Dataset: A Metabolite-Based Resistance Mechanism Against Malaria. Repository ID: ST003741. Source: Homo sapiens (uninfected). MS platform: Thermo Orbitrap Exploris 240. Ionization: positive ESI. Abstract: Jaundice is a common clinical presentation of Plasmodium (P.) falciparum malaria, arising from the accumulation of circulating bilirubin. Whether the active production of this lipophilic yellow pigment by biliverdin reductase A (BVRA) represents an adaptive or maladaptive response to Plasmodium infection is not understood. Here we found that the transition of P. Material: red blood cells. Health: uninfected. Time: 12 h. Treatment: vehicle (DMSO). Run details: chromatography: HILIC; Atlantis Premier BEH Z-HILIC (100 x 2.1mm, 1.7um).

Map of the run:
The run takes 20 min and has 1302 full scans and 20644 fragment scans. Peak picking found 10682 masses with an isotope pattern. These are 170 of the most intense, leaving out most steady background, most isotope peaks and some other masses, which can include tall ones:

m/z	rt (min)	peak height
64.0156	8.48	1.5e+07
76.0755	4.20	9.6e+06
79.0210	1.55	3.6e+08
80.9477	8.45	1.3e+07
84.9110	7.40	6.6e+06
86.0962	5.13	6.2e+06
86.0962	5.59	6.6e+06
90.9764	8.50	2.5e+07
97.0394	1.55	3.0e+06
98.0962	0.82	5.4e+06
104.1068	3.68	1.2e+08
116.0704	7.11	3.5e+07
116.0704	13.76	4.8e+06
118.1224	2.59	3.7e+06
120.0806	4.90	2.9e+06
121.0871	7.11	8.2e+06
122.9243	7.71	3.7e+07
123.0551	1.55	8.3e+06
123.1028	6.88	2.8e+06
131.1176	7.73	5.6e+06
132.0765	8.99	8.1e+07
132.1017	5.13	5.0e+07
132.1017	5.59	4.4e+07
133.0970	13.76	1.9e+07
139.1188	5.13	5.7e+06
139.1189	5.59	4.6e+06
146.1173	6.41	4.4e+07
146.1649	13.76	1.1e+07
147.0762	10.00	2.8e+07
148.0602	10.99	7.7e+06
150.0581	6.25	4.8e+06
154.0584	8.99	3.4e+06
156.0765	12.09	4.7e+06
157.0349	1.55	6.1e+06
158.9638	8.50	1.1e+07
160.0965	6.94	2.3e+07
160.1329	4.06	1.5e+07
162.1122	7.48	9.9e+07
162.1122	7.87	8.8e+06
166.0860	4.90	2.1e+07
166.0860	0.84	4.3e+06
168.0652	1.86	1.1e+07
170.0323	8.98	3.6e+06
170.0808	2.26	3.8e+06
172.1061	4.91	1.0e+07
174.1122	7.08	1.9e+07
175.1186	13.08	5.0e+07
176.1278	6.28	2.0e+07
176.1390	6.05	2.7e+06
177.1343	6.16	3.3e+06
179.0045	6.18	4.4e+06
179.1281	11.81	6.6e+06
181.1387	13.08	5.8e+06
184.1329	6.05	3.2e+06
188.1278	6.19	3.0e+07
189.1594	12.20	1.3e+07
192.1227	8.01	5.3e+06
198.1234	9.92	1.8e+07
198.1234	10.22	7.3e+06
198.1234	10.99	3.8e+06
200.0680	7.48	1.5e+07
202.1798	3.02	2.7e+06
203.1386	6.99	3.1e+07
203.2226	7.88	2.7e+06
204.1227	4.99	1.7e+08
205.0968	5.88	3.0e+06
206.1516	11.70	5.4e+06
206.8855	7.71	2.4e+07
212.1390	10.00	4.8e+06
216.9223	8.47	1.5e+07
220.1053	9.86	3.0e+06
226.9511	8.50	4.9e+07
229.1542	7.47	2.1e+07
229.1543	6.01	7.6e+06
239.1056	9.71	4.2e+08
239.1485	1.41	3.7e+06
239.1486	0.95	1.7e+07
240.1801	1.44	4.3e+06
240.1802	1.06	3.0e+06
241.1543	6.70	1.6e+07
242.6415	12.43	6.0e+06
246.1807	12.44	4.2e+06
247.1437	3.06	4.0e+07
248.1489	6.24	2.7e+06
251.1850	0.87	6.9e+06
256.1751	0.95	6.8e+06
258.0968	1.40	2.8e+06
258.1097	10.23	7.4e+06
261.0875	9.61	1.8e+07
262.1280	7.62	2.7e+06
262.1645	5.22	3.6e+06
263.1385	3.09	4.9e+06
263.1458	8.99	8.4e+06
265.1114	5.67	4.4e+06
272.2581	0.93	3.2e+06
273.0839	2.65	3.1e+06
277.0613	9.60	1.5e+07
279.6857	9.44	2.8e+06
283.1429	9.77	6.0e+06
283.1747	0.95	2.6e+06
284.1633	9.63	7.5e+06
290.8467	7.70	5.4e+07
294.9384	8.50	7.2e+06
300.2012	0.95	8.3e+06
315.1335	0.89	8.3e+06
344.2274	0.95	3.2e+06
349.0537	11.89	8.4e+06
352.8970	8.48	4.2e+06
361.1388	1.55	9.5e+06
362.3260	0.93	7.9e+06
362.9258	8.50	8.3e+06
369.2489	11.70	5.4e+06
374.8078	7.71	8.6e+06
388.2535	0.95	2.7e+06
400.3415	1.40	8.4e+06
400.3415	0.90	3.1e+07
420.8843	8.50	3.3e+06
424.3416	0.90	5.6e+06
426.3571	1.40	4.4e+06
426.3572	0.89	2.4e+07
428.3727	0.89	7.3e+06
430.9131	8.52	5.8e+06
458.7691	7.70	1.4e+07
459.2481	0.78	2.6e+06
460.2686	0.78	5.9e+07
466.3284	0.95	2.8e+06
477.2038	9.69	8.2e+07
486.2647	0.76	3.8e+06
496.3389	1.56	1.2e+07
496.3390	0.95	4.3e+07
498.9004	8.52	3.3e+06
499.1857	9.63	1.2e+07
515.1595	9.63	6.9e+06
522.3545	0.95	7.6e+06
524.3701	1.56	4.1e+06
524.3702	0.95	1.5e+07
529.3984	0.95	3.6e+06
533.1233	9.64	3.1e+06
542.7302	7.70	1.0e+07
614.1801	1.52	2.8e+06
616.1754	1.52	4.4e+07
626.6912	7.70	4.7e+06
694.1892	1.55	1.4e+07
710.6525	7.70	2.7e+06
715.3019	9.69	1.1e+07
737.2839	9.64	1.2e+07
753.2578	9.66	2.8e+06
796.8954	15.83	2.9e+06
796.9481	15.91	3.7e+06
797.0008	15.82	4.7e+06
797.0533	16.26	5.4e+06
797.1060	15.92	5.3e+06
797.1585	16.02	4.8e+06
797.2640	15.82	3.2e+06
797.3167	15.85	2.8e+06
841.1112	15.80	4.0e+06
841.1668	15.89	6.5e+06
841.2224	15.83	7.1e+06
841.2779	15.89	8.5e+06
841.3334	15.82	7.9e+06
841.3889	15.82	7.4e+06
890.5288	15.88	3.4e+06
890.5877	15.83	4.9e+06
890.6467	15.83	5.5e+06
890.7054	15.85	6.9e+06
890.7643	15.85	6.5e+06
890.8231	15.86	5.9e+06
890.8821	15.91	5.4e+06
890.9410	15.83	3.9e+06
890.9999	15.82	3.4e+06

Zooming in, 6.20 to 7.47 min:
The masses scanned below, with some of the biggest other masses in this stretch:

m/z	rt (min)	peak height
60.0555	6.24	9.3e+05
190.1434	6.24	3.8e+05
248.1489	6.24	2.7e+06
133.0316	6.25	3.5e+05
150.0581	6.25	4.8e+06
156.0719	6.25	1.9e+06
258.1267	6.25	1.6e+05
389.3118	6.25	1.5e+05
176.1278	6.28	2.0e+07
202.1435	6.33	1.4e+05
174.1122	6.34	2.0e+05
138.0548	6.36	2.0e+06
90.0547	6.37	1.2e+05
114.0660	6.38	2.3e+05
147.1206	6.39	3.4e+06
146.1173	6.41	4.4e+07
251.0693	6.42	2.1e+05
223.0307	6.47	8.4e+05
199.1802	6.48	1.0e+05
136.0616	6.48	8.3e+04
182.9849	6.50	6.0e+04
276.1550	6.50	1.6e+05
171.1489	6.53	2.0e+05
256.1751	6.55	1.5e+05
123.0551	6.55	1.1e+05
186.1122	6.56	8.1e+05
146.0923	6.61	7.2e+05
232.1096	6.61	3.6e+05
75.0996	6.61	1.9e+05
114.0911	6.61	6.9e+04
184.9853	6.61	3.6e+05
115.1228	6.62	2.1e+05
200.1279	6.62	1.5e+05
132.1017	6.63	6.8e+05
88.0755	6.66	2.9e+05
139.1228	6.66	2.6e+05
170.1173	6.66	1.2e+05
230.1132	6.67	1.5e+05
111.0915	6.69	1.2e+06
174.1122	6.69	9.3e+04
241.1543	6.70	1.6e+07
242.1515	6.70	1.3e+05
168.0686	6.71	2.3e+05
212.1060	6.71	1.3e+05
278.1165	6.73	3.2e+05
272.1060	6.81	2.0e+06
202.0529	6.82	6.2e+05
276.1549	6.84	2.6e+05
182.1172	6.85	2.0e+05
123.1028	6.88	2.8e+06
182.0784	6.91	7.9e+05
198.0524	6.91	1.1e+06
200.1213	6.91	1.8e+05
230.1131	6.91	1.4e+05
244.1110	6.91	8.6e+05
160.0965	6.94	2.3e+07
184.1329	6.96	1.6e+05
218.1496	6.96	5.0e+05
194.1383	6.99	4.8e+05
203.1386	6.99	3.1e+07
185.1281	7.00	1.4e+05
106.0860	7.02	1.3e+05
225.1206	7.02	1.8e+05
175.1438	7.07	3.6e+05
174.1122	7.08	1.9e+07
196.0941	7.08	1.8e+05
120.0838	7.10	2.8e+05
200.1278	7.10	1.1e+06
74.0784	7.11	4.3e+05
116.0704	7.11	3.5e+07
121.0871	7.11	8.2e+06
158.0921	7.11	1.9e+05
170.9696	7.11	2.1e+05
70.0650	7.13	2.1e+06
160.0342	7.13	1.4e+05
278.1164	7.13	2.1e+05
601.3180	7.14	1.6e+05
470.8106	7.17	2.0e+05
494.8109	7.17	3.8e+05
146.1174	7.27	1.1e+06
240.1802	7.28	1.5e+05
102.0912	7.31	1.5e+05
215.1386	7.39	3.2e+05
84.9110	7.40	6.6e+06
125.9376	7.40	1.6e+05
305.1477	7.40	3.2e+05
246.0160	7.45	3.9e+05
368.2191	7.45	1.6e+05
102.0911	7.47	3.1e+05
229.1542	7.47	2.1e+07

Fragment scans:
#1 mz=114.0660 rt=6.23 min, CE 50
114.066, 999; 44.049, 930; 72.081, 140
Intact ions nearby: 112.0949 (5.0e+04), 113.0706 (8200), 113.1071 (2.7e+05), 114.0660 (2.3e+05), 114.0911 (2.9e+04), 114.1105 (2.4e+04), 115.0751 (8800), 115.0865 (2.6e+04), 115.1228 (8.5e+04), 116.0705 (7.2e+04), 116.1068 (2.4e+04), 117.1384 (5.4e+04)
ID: [M+H]+ of C4H7N3O, probably Creatinine, CN1CC(=O)NC1=N. Class: Carboxylic acids and derivatives.
Fragment ions:
- 114.066: C4H8N3O+ precursor
- 44.049: C2H6N+ (C2H2N2O lost)
Structure candidates for C4H7N3O [M+H]+, most likely first:
- Creatinine, CN1CC(=O)NC1=N, p=0.86
- something else, p=0.14

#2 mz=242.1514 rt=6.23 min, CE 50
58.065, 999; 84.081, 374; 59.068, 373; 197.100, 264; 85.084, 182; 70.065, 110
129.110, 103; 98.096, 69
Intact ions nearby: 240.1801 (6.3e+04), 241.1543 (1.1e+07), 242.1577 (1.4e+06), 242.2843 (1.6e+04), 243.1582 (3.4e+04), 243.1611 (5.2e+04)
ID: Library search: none. Formula: undetermined. Fragments with one fitting formula: 98.096 C6H12N+, 84.081 C5H10N+, 70.065 C4H8N+, 58.065 C3H8N+. The spectrum may be mixed.

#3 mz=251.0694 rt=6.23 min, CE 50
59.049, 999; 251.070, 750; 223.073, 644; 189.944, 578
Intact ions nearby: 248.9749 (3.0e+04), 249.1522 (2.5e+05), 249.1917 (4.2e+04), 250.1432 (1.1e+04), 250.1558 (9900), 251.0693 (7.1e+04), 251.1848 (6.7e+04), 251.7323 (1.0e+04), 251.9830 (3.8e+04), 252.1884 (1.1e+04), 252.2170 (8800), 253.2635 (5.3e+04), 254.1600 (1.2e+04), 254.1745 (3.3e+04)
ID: The ion is C8H15N2O5S+. A better scan would help confirm this.

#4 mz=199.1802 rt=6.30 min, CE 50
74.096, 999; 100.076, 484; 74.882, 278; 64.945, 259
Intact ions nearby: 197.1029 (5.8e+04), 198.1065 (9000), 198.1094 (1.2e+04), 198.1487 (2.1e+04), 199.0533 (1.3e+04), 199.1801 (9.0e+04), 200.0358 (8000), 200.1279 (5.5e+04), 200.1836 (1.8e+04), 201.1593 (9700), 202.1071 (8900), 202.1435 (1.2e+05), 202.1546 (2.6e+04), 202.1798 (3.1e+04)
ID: C11H23N2O+; most likely C11H22N2O as [M+H]+. No structure assigned. Class: Organic carbonic acids and derivatives.
Fragment ions:
- 100.076: C5H10NO+ (C6H13N lost)
- 74.096: C4H12N+ (C7H11NO lost)
Structure candidates for C11H22N2O [M+H]+, most likely first:
- 3-cyclohexyl-1,1-diethylurea, CCN(CC)C(=O)NC1CCCCC1, p=0.37
- something else, p=0.63

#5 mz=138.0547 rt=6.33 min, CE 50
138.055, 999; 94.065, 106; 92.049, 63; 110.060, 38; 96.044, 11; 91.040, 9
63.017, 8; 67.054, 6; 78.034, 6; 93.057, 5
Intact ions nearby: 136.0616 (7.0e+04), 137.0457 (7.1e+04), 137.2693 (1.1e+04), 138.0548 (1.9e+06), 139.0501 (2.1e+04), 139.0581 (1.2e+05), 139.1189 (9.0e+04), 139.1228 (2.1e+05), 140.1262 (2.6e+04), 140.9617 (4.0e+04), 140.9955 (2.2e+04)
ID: The ion is C7H8NO2+. Class: Pyridines and derivatives.
Fragment ions:
- 138.055: C7H8NO2+ precursor
- 110.060: C6H8NO+ (CO lost)
- 96.044: C5H6NO+ (C2H2O lost)
- 94.065: C6H8N+ (CO2 lost)
- 92.049: C6H6N+ (CH2O2 lost)
- 78.034: C5H4N+ (C2H4O2 lost)
- 67.054: C5H7+ (C2HNO2 lost)

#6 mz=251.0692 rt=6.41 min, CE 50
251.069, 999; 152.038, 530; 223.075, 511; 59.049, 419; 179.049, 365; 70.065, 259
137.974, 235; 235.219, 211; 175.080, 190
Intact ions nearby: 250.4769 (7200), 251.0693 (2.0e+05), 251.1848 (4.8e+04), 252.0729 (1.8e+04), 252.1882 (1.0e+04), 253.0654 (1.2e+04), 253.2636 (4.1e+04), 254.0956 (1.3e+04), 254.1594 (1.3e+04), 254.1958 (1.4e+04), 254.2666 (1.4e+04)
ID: The ion is C8H15N2O5S+.
Fragment ions:
- 251.069: C8H15N2O5S+ precursor
- 223.075: C7H15N2O4S+ (CO lost)
- 179.049: C5H11N2O3S+ (C3H4O2 lost)
- 152.038: C4H10NO3S+ (C4H5NO2 lost)
- 70.065: C4H8N+ (C4H7NO5S lost)
- 59.049: C3H7O+ (C5H8N2O4S lost)

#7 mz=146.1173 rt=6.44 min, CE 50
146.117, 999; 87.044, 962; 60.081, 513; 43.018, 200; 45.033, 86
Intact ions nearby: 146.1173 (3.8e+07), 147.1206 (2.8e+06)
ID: The ion is C7H16NO2+.
Fragment ions:
- 146.117: C7H16NO2+ precursor
- 87.044: C4H7O2+ (C3H9N lost)
- 60.081: C3H10N+ (C4H6O2 lost)
- 45.033: C2H5O+ (C5H11NO lost)
- 43.018: C2H3O+ (C5H13NO lost)

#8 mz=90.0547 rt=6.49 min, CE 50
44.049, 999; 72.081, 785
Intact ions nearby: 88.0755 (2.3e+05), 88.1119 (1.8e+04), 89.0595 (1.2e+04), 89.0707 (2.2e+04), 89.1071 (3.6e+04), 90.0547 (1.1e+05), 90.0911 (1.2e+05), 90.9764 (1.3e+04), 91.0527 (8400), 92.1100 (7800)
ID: C3H8NO2+; most likely C3H7NO2 as [M+H]+. No structure assigned. Class: Carboxylic acids and derivatives.
Fragment ions:
- 44.049: C2H6N+ (CH2O2 lost)
Structure candidates for C3H7NO2 [M+H]+, most likely first:
- Alanine, CC(N)C(=O)O, p=0.50
- Sarcosine, CNCC(=O)O, p=0.13
- something else, p=0.37

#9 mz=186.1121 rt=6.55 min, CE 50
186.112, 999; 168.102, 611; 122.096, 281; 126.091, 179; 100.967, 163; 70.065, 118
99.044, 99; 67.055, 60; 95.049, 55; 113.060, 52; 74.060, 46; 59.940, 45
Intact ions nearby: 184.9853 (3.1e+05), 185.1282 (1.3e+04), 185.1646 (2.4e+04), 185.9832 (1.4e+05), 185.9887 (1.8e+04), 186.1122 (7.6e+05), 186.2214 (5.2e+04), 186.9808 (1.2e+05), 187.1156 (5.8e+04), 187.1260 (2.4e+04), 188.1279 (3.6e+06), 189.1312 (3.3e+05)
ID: C9H16NO3+; most likely C9H15NO3 as [M+H]+. No structure assigned.
Fragment ions:
- 186.112: C9H16NO3+ precursor
- 168.102: C9H14NO2+ (H2O lost)
- 126.091: C7H12NO+ (C2H4O2 lost)
- 122.096: C8H12N+ (CH2O2 + H2O lost)
- 113.060: C6H9O2+ (C3H7NO lost)
- 99.044: C5H7O2+ (C4H9NO lost)
- 95.049: C6H7O+ (C3H9NO2 lost)
- 74.060: C3H8NO+ (C6H8O2 lost)
- 70.065: C4H8N+ (C5H8O3 lost)
- 67.055: C5H7+ (C4H9NO3 lost)
Structure candidates for C9H15NO3 [M+H]+, most likely first:
- CC1(O)CN2CCCC2C1C(=O)O, p=0.23
- Otonecine, CN1CC=C(CO)C(=O)C(O)CC1, p=0.04
- something else, p=0.73

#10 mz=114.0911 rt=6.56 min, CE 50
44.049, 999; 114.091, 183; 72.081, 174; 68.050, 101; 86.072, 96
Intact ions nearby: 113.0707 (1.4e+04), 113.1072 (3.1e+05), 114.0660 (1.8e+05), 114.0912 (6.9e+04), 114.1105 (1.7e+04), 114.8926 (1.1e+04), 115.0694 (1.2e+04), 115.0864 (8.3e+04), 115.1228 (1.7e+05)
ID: The ion is C6H12NO+.
Fragment ions:
- 114.091: C6H12NO+ precursor
- 72.081: C4H10N+ (C2H2O lost)
- 68.050: C4H6N+ (C2H6O lost)
- 44.049: C2H6N+ (C4H6O lost)

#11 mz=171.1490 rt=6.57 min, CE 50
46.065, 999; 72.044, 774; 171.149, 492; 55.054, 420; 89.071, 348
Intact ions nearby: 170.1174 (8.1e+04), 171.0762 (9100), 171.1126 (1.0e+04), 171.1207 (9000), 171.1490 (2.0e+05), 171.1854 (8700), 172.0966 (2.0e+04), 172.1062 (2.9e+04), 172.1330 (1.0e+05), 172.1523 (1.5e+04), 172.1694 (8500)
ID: C9H19N2O+; most likely C9H18N2O as [M+H]+. No structure assigned. Class: Organic carbonic acids and derivatives.
Fragment ions:
- 171.149: C9H19N2O+ precursor
- 89.071: C3H9N2O+ (C6H10 lost)
- 72.044: C3H6NO+ (C6H13N lost)
- 55.054: C4H7+ (C5H12N2O lost)
- 46.065: C2H8N+ (C7H11NO lost)
Structure candidates for C9H18N2O [M+H]+, most likely first:
- 3-Cyclohexyl-1,1-dimethylurea, CN(C)C(=O)NC1CCCCC1, p=0.31
- something else, p=0.69

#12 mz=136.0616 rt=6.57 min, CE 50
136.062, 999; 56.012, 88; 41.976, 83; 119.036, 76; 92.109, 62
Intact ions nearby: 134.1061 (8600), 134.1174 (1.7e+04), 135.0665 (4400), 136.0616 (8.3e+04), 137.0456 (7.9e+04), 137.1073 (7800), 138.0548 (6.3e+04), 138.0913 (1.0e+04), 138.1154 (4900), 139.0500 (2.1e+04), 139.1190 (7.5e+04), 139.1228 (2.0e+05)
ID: The ion is C5H6N5+.
Fragment ions:
- 136.062: C5H6N5+ precursor
- 119.036: C5H3N4+ (NH3 lost)

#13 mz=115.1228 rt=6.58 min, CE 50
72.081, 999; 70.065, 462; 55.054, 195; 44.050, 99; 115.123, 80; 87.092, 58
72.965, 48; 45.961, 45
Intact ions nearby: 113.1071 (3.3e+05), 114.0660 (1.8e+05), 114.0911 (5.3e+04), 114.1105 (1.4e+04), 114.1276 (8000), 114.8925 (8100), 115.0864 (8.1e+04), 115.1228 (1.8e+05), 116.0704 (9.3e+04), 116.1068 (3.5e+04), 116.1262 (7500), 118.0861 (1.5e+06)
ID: C6H15N2+; most likely C6H14N2 as [M+H]+. No structure assigned.
Fragment ions:
- 115.123: C6H15N2+ precursor
- 87.092: C4H11N2+ (C2H4 lost)
- 72.081: C4H10N+ (C2H5N lost)
- 70.065: C4H8N+ (C2H7N lost)
- 55.054: C4H7+ (C2H8N2 lost)
- 44.050: C2H6N+ (C4H9N lost)
Structure candidates for C6H14N2 [M+H]+, most likely first:
- 2,4,5-trimethylimidazolidine, CC1NC(C)C(C)N1, p=0.05
- 2-methyl-1,3-diazepane, CC1NCCCCN1, p=0.04
- N'-ethenylbutane-1,4-diamine, C=CNCCCCN, p=0.04
- 2-(aziridin-1-yl)-2-methylpropan-1-amine, CC(C)(CN)N1CC1, p=0.03
- something else, p=0.84

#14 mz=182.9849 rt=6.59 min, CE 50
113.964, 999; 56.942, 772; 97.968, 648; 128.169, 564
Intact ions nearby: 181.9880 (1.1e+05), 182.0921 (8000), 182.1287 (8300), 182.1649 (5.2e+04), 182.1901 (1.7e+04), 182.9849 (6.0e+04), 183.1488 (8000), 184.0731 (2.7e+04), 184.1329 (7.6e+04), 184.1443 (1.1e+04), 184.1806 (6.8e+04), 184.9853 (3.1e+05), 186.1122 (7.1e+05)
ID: Reads as inorganic or metal-containing ion.

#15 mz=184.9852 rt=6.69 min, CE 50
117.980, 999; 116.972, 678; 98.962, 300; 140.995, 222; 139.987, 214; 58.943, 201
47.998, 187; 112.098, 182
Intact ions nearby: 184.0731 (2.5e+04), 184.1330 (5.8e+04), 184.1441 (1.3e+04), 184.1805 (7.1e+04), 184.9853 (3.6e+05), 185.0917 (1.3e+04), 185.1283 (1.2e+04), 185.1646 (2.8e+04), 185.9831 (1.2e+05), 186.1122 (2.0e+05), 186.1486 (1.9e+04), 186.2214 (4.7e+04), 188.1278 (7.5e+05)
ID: Reads as inorganic or metal-containing ion.

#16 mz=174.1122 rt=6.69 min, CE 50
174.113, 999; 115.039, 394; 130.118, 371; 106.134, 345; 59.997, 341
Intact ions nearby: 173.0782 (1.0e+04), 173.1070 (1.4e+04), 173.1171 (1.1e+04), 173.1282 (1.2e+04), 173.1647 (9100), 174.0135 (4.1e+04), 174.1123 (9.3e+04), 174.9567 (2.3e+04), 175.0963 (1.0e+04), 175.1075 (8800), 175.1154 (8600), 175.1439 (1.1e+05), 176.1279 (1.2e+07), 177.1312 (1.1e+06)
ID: The ion is C8H16NO3+.

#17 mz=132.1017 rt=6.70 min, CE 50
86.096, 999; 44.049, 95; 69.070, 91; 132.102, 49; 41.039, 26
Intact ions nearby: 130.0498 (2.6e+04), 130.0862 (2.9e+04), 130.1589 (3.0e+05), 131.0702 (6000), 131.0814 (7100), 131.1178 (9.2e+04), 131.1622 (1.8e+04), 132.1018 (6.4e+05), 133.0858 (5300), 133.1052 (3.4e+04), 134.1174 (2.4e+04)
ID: Likely Leucine, CC(C)CC(N)C(=O)O or a close isomer (C6H13NO2, [M+H]+). Class: Carboxylic acids and derivatives.
Fragment ions:
- 132.102: C6H14NO2+ precursor
- 86.096: C5H12N+ (CH2O2 lost)
- 69.070: C5H9+ (CH5NO2 lost)
- 44.049: C2H6N+ (C4H8O2 lost)

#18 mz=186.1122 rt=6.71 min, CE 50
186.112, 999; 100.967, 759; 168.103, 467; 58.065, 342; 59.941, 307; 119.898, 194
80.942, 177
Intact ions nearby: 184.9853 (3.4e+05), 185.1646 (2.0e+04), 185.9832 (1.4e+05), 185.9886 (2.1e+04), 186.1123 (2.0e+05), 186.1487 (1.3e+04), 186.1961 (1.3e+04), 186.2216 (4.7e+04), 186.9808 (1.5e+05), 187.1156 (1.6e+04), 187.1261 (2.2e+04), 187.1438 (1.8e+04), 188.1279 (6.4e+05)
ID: Ion formula probably C9H16NO3+. The spectrum may be mixed.

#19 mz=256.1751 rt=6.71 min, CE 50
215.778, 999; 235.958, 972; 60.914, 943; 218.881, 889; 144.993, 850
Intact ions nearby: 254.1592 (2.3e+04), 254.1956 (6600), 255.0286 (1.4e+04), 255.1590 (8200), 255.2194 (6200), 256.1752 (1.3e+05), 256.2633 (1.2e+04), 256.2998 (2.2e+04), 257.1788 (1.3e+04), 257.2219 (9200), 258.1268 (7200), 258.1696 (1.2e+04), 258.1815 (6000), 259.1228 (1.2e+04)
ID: The ion is C10H26NO6+. This ion alone may not settle the call. Some main peaks are unassigned, so the spectrum may be mixed.

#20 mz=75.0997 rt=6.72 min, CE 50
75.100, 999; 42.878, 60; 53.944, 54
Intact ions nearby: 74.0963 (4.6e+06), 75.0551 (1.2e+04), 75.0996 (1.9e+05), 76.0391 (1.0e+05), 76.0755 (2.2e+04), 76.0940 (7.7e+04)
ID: The ion is C4H12N+. What was isolated is the M+1 isotope of that ion.

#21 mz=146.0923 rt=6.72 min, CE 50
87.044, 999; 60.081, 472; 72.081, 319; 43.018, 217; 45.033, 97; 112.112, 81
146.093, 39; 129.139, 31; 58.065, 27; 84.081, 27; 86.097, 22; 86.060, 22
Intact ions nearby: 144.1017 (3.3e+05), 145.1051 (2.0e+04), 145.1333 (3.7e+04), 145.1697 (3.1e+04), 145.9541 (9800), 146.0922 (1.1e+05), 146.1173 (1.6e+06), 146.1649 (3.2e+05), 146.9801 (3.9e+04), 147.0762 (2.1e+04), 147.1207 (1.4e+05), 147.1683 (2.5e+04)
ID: [M+H]+ of C5H11N3O2; best candidate, uncertain: 4-guanidinobutanoic acid, NC(N)=NCCCC(=O)O. Class: Carboxylic acids and derivatives. The spectrum may be mixed.
Fragment ions:
- 146.093: C5H12N3O2+ precursor
- 87.044: C4H7O2+ (CH5N3 lost)
- 72.081: C4H10N+ (CH2N2O2 lost)
- 60.081: C3H10N+ (C2H2N2O2 lost)
- 45.033: C2H5O+ (C3H7N3O lost)
- 43.018: C2H3O+ (C3H9N3O lost)
Structure candidates for C5H11N3O2 [M+H]+, most likely first:
- 4-guanidinobutanoic acid, NC(N)=NCCCC(=O)O, p=0.62
- something else, p=0.38

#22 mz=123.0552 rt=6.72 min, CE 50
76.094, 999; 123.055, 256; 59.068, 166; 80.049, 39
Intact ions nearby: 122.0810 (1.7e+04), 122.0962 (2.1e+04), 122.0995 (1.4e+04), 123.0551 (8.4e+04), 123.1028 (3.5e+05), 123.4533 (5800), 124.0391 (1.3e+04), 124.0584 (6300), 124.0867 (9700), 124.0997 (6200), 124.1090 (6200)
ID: Ion formula probably C6H7N2O+. Some main peaks are unassigned, so the spectrum may be mixed. The spectrum may be mixed.

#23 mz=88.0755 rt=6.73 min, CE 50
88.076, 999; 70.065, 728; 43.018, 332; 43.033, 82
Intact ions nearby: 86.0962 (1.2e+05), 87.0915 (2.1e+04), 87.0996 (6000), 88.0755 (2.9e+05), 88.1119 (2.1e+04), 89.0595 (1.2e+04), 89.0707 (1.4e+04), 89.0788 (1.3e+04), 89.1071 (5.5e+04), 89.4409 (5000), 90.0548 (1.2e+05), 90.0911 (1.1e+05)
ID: C4H10NO+; most likely C4H9NO as [M+H]+. No structure assigned.
Fragment ions:
- 88.076: C4H10NO+ precursor
- 70.065: C4H8N+ (H2O lost)
- 43.018: C2H3O+ (C2H7N lost)
Structure candidates for C4H9NO [M+H]+, most likely first:
- 3-aminobut-3-en-2-ol, C=C(N)C(C)O, p=0.10
- 2-(1-Aziridinyl)ethanol, OCCN1CC1, p=0.05
- (1-methylaziridin-2-yl)methanol, CN1CC1CO, p=0.03
- something else, p=0.82

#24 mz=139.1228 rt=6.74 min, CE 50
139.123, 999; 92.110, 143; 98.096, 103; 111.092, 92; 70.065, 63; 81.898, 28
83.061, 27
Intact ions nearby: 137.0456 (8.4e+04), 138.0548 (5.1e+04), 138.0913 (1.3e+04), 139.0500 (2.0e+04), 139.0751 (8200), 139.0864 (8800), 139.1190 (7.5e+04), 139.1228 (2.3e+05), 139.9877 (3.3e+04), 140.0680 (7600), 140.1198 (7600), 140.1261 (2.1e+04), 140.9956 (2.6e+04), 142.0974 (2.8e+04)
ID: The ion is C8H15N2+.
Fragment ions:
- 139.123: C8H15N2+ precursor
- 111.092: C6H11N2+ (C2H4 lost)
- 98.096: C6H12N+ (C2H3N lost)
- 83.061: C4H7N2+ (C4H8 lost)
- 70.065: C4H8N+ (C4H7N lost)

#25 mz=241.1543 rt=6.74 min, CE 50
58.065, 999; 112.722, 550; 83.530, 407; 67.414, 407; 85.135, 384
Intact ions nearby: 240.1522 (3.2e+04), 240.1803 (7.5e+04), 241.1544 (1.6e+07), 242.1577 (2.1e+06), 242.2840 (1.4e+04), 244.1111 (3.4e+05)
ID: The ion is C12H21N2O3+. A better scan would help confirm this. Some main peaks are unassigned, so the spectrum may be mixed.

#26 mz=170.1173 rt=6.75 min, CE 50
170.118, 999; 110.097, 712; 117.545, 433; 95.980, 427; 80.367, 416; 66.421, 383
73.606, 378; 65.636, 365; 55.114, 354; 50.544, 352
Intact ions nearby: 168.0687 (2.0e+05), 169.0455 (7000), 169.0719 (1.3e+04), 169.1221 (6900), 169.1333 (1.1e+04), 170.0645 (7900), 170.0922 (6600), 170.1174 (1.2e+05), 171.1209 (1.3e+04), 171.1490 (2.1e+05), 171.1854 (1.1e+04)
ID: The ion is C9H16NO2+. A better scan would help confirm this. Some main peaks are unassigned, so the spectrum may be mixed.

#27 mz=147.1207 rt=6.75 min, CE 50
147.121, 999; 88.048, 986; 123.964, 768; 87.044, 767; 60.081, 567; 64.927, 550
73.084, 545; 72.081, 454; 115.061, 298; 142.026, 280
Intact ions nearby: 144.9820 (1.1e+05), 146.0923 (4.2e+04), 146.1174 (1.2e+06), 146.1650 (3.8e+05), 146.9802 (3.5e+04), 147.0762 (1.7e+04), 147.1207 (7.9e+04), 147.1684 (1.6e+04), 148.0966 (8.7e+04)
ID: The ion is C7H16NO2+. What was isolated is the M+1 isotope of that ion.

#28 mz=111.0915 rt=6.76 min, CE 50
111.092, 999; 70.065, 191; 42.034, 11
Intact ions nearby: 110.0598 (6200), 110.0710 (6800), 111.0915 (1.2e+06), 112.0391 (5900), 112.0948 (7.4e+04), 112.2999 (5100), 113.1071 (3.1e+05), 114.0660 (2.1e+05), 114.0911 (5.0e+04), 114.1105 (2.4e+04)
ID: The ion is C6H11N2+. A better scan would help confirm this.
Fragment ions:
- 111.092: C6H11N2+ precursor
- 70.065: C4H8N+ (C2H3N lost)
- 42.034: C2H4N+ (C4H7N lost)

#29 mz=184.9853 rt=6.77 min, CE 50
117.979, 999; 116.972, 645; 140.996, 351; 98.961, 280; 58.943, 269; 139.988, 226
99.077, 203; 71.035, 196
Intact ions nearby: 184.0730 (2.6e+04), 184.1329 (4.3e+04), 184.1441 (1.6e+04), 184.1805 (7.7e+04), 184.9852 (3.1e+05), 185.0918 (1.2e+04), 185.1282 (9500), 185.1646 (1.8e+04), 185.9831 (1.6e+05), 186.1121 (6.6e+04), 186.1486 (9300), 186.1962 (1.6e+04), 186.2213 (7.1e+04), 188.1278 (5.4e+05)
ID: Reads as inorganic or metal-containing ion.

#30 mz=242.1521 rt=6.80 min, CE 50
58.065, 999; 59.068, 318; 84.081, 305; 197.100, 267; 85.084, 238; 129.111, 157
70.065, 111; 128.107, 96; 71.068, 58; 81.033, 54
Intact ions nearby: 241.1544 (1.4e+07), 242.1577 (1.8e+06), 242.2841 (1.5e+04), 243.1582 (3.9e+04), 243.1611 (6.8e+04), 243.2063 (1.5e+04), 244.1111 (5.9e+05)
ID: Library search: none. Formula: undetermined. Fragments with one fitting formula: 128.107 C7H14NO+, 84.081 C5H10N+, 81.033 C5H5O+, 70.065 C4H8N+, 58.065 C3H8N+. The spectrum may be mixed.

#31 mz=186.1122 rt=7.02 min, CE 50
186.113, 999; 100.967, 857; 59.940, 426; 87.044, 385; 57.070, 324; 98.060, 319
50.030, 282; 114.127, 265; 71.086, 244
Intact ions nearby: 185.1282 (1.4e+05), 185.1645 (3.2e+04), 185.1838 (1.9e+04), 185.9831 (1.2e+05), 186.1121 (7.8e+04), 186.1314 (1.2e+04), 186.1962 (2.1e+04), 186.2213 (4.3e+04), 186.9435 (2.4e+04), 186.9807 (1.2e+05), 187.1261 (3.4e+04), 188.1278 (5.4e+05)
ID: The ion is C9H16NO3+. A better scan would help confirm this. The spectrum may be mixed.

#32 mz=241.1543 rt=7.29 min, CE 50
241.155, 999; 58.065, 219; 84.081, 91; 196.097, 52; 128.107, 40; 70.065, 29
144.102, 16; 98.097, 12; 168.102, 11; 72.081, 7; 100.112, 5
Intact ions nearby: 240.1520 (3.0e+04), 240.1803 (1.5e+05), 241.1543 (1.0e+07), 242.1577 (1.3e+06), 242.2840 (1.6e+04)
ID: The ion is C12H21N2O3+. Class: Carboxylic acids and derivatives.
Fragment ions:
- 241.155: C12H21N2O3+ precursor
- 196.097: C10H14NO3+ (C2H7N lost)
- 168.102: C9H14NO2+ (C3H7NO lost)
- 144.102: C7H14NO2+ (C5H7NO lost)
- 128.107: C7H14NO+ (C5H7NO2 lost)
- 98.097: C6H12N+ (C6H9NO3 lost)
- 84.081: C5H10N+ (C7H11NO3 lost)
- 70.065: C4H8N+ (C8H13NO3 lost)
- 58.065: C3H8N+ (C9H13NO3 lost)

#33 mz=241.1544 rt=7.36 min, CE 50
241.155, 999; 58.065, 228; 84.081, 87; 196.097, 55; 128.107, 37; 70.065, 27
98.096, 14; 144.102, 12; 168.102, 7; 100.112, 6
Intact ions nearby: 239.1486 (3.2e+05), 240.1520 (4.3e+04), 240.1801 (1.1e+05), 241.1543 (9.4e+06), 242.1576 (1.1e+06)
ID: The ion is C12H21N2O3+. Class: Carboxylic acids and derivatives.
Fragment ions:
- 241.155: C12H21N2O3+ precursor
- 196.097: C10H14NO3+ (C2H7N lost)
- 144.102: C7H14NO2+ (C5H7NO lost)
- 128.107: C7H14NO+ (C5H7NO2 lost)
- 98.096: C6H12N+ (C6H9NO3 lost)
- 84.081: C5H10N+ (C7H11NO3 lost)
- 70.065: C4H8N+ (C8H13NO3 lost)
- 58.065: C3H8N+ (C9H13NO3 lost)

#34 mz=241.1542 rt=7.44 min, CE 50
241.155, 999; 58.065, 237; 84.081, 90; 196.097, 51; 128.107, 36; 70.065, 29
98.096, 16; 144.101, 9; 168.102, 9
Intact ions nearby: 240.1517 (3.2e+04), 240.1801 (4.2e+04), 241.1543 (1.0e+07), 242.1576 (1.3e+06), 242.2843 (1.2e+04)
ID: The ion is C12H21N2O3+. Class: Carboxylic acids and derivatives.
Fragment ions:
- 241.155: C12H21N2O3+ precursor
- 196.097: C10H14NO3+ (C2H7N lost)
- 128.107: C7H14NO+ (C5H7NO2 lost)
- 98.096: C6H12N+ (C6H9NO3 lost)
- 84.081: C5H10N+ (C7H11NO3 lost)
- 70.065: C4H8N+ (C8H13NO3 lost)
- 58.065: C3H8N+ (C9H13NO3 lost)

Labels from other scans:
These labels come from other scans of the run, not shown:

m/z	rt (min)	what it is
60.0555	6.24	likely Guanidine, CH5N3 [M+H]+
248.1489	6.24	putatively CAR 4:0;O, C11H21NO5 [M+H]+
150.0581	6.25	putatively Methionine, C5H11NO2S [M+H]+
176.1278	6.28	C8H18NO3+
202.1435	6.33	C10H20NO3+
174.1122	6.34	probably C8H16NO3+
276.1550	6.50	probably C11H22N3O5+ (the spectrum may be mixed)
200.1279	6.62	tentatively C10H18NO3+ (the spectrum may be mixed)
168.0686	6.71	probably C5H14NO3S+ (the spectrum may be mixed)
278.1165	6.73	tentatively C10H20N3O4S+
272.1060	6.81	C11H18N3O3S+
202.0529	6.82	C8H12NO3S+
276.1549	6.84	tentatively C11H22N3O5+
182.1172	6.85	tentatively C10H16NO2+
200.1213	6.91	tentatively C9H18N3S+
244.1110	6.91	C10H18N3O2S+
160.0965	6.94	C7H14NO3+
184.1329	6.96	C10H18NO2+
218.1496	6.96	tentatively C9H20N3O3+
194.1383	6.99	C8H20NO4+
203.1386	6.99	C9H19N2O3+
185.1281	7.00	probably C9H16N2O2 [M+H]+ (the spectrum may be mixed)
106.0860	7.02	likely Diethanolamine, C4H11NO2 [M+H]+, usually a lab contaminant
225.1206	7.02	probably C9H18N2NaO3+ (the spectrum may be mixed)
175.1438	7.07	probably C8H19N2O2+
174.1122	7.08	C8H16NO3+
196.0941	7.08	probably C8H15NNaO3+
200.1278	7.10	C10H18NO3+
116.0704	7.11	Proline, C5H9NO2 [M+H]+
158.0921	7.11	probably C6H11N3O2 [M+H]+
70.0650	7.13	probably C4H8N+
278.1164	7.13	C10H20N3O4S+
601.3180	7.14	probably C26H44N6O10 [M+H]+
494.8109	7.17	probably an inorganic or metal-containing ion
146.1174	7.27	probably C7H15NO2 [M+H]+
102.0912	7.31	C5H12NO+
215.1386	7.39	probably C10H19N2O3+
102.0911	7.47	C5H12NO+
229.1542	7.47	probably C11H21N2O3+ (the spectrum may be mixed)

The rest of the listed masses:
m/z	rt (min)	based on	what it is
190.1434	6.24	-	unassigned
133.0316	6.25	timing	probably [M+H-NH3]+ of the molecule that gives 150.0581 (putatively Methionine)
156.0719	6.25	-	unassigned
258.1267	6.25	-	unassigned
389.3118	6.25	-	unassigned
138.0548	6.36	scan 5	C7H8NO2+
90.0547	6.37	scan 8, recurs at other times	probably C3H7NO2 [M+H]+ (perhaps background, or a peak's tail)
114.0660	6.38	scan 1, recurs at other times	likely Creatinine, C4H7N3O [M+H]+ (perhaps background, or a peak's tail)
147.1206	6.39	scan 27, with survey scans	probably an isotope peak of 146.1173
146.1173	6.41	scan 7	C7H16NO2+
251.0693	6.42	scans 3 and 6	probably C8H15N2O5S+
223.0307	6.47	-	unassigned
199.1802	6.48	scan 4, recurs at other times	probably C11H22N2O [M+H]+ (perhaps background, or a peak's tail)
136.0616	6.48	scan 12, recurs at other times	C5H6N5+ (perhaps background, or a peak's tail)
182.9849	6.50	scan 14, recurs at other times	probably an inorganic or metal-containing ion (perhaps background, or a peak's tail)
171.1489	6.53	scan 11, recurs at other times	probably C9H18N2O [M+H]+ (perhaps background, or a peak's tail)
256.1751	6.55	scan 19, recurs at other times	probably C10H26NO6+ (the spectrum may be mixed) (perhaps background, or a peak's tail)
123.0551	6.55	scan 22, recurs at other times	tentatively C6H7N2O+ (the spectrum may be mixed) (perhaps background, or a peak's tail)
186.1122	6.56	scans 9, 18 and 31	probably C9H15NO3 [M+H]+
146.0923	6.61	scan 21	tentatively 4-guanidinobutanoic acid, C5H11N3O2 [M+H]+ (the spectrum may be mixed)
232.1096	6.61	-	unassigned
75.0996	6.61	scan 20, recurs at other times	perhaps an isotope peak of C4H12N+ (perhaps background, or a peak's tail)
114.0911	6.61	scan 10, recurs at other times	C6H12NO+ (perhaps background, or a peak's tail)
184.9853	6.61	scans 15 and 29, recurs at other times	probably an inorganic or metal-containing ion (perhaps background, or a peak's tail)
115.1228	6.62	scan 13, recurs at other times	probably C6H14N2 [M+H]+ (perhaps background, or a peak's tail)
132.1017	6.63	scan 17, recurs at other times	likely Leucine or an isomer, C6H13NO2 [M+H]+ (perhaps background, or a peak's tail)
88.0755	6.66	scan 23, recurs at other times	probably C4H9NO [M+H]+ (perhaps background, or a peak's tail)
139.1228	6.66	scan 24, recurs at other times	C8H15N2+ (perhaps background, or a peak's tail)
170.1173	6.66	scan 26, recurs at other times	probably C9H16NO2+ (the spectrum may be mixed) (perhaps background, or a peak's tail)
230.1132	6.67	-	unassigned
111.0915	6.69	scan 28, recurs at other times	probably C6H11N2+ (perhaps background, or a peak's tail)
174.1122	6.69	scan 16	probably C8H16NO3+
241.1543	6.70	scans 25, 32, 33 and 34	probably C12H21N2O3+ (the spectrum may be mixed)
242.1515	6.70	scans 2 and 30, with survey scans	probably an isotope peak of 241.1543
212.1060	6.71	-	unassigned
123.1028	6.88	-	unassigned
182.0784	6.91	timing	probably [M+Na]+ of the molecule that gives 160.0965 (C7H13NO3)
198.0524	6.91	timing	probably [M+K]+ of the molecule that gives 160.0965 (C7H13NO3)
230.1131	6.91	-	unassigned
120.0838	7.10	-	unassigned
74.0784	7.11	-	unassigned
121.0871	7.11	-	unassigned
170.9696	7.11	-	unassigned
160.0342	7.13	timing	probably [M+2Na-H]+ of the molecule that gives 116.0704 (Proline)
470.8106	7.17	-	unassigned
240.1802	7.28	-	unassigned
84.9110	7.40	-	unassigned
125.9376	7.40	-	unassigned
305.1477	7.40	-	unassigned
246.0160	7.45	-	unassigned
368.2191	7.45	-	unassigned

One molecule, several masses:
- At 6.25 min, 2 masses probably come from one molecule, putatively Methionine (C5H11NO2S): 150.0581 [M+H]+ and 133.0316 [M+H-NH3]+.
- At 6.94 min, 3 masses probably come from one molecule, C7H13NO3: 160.0965 [M+H]+, 182.0784 [M+Na]+ and 198.0524 [M+K]+.
- At 7.11 min, 2 masses probably come from one molecule, Proline (C5H9NO2): 116.0704 [M+H]+ and 160.0342 [M+2Na-H]+.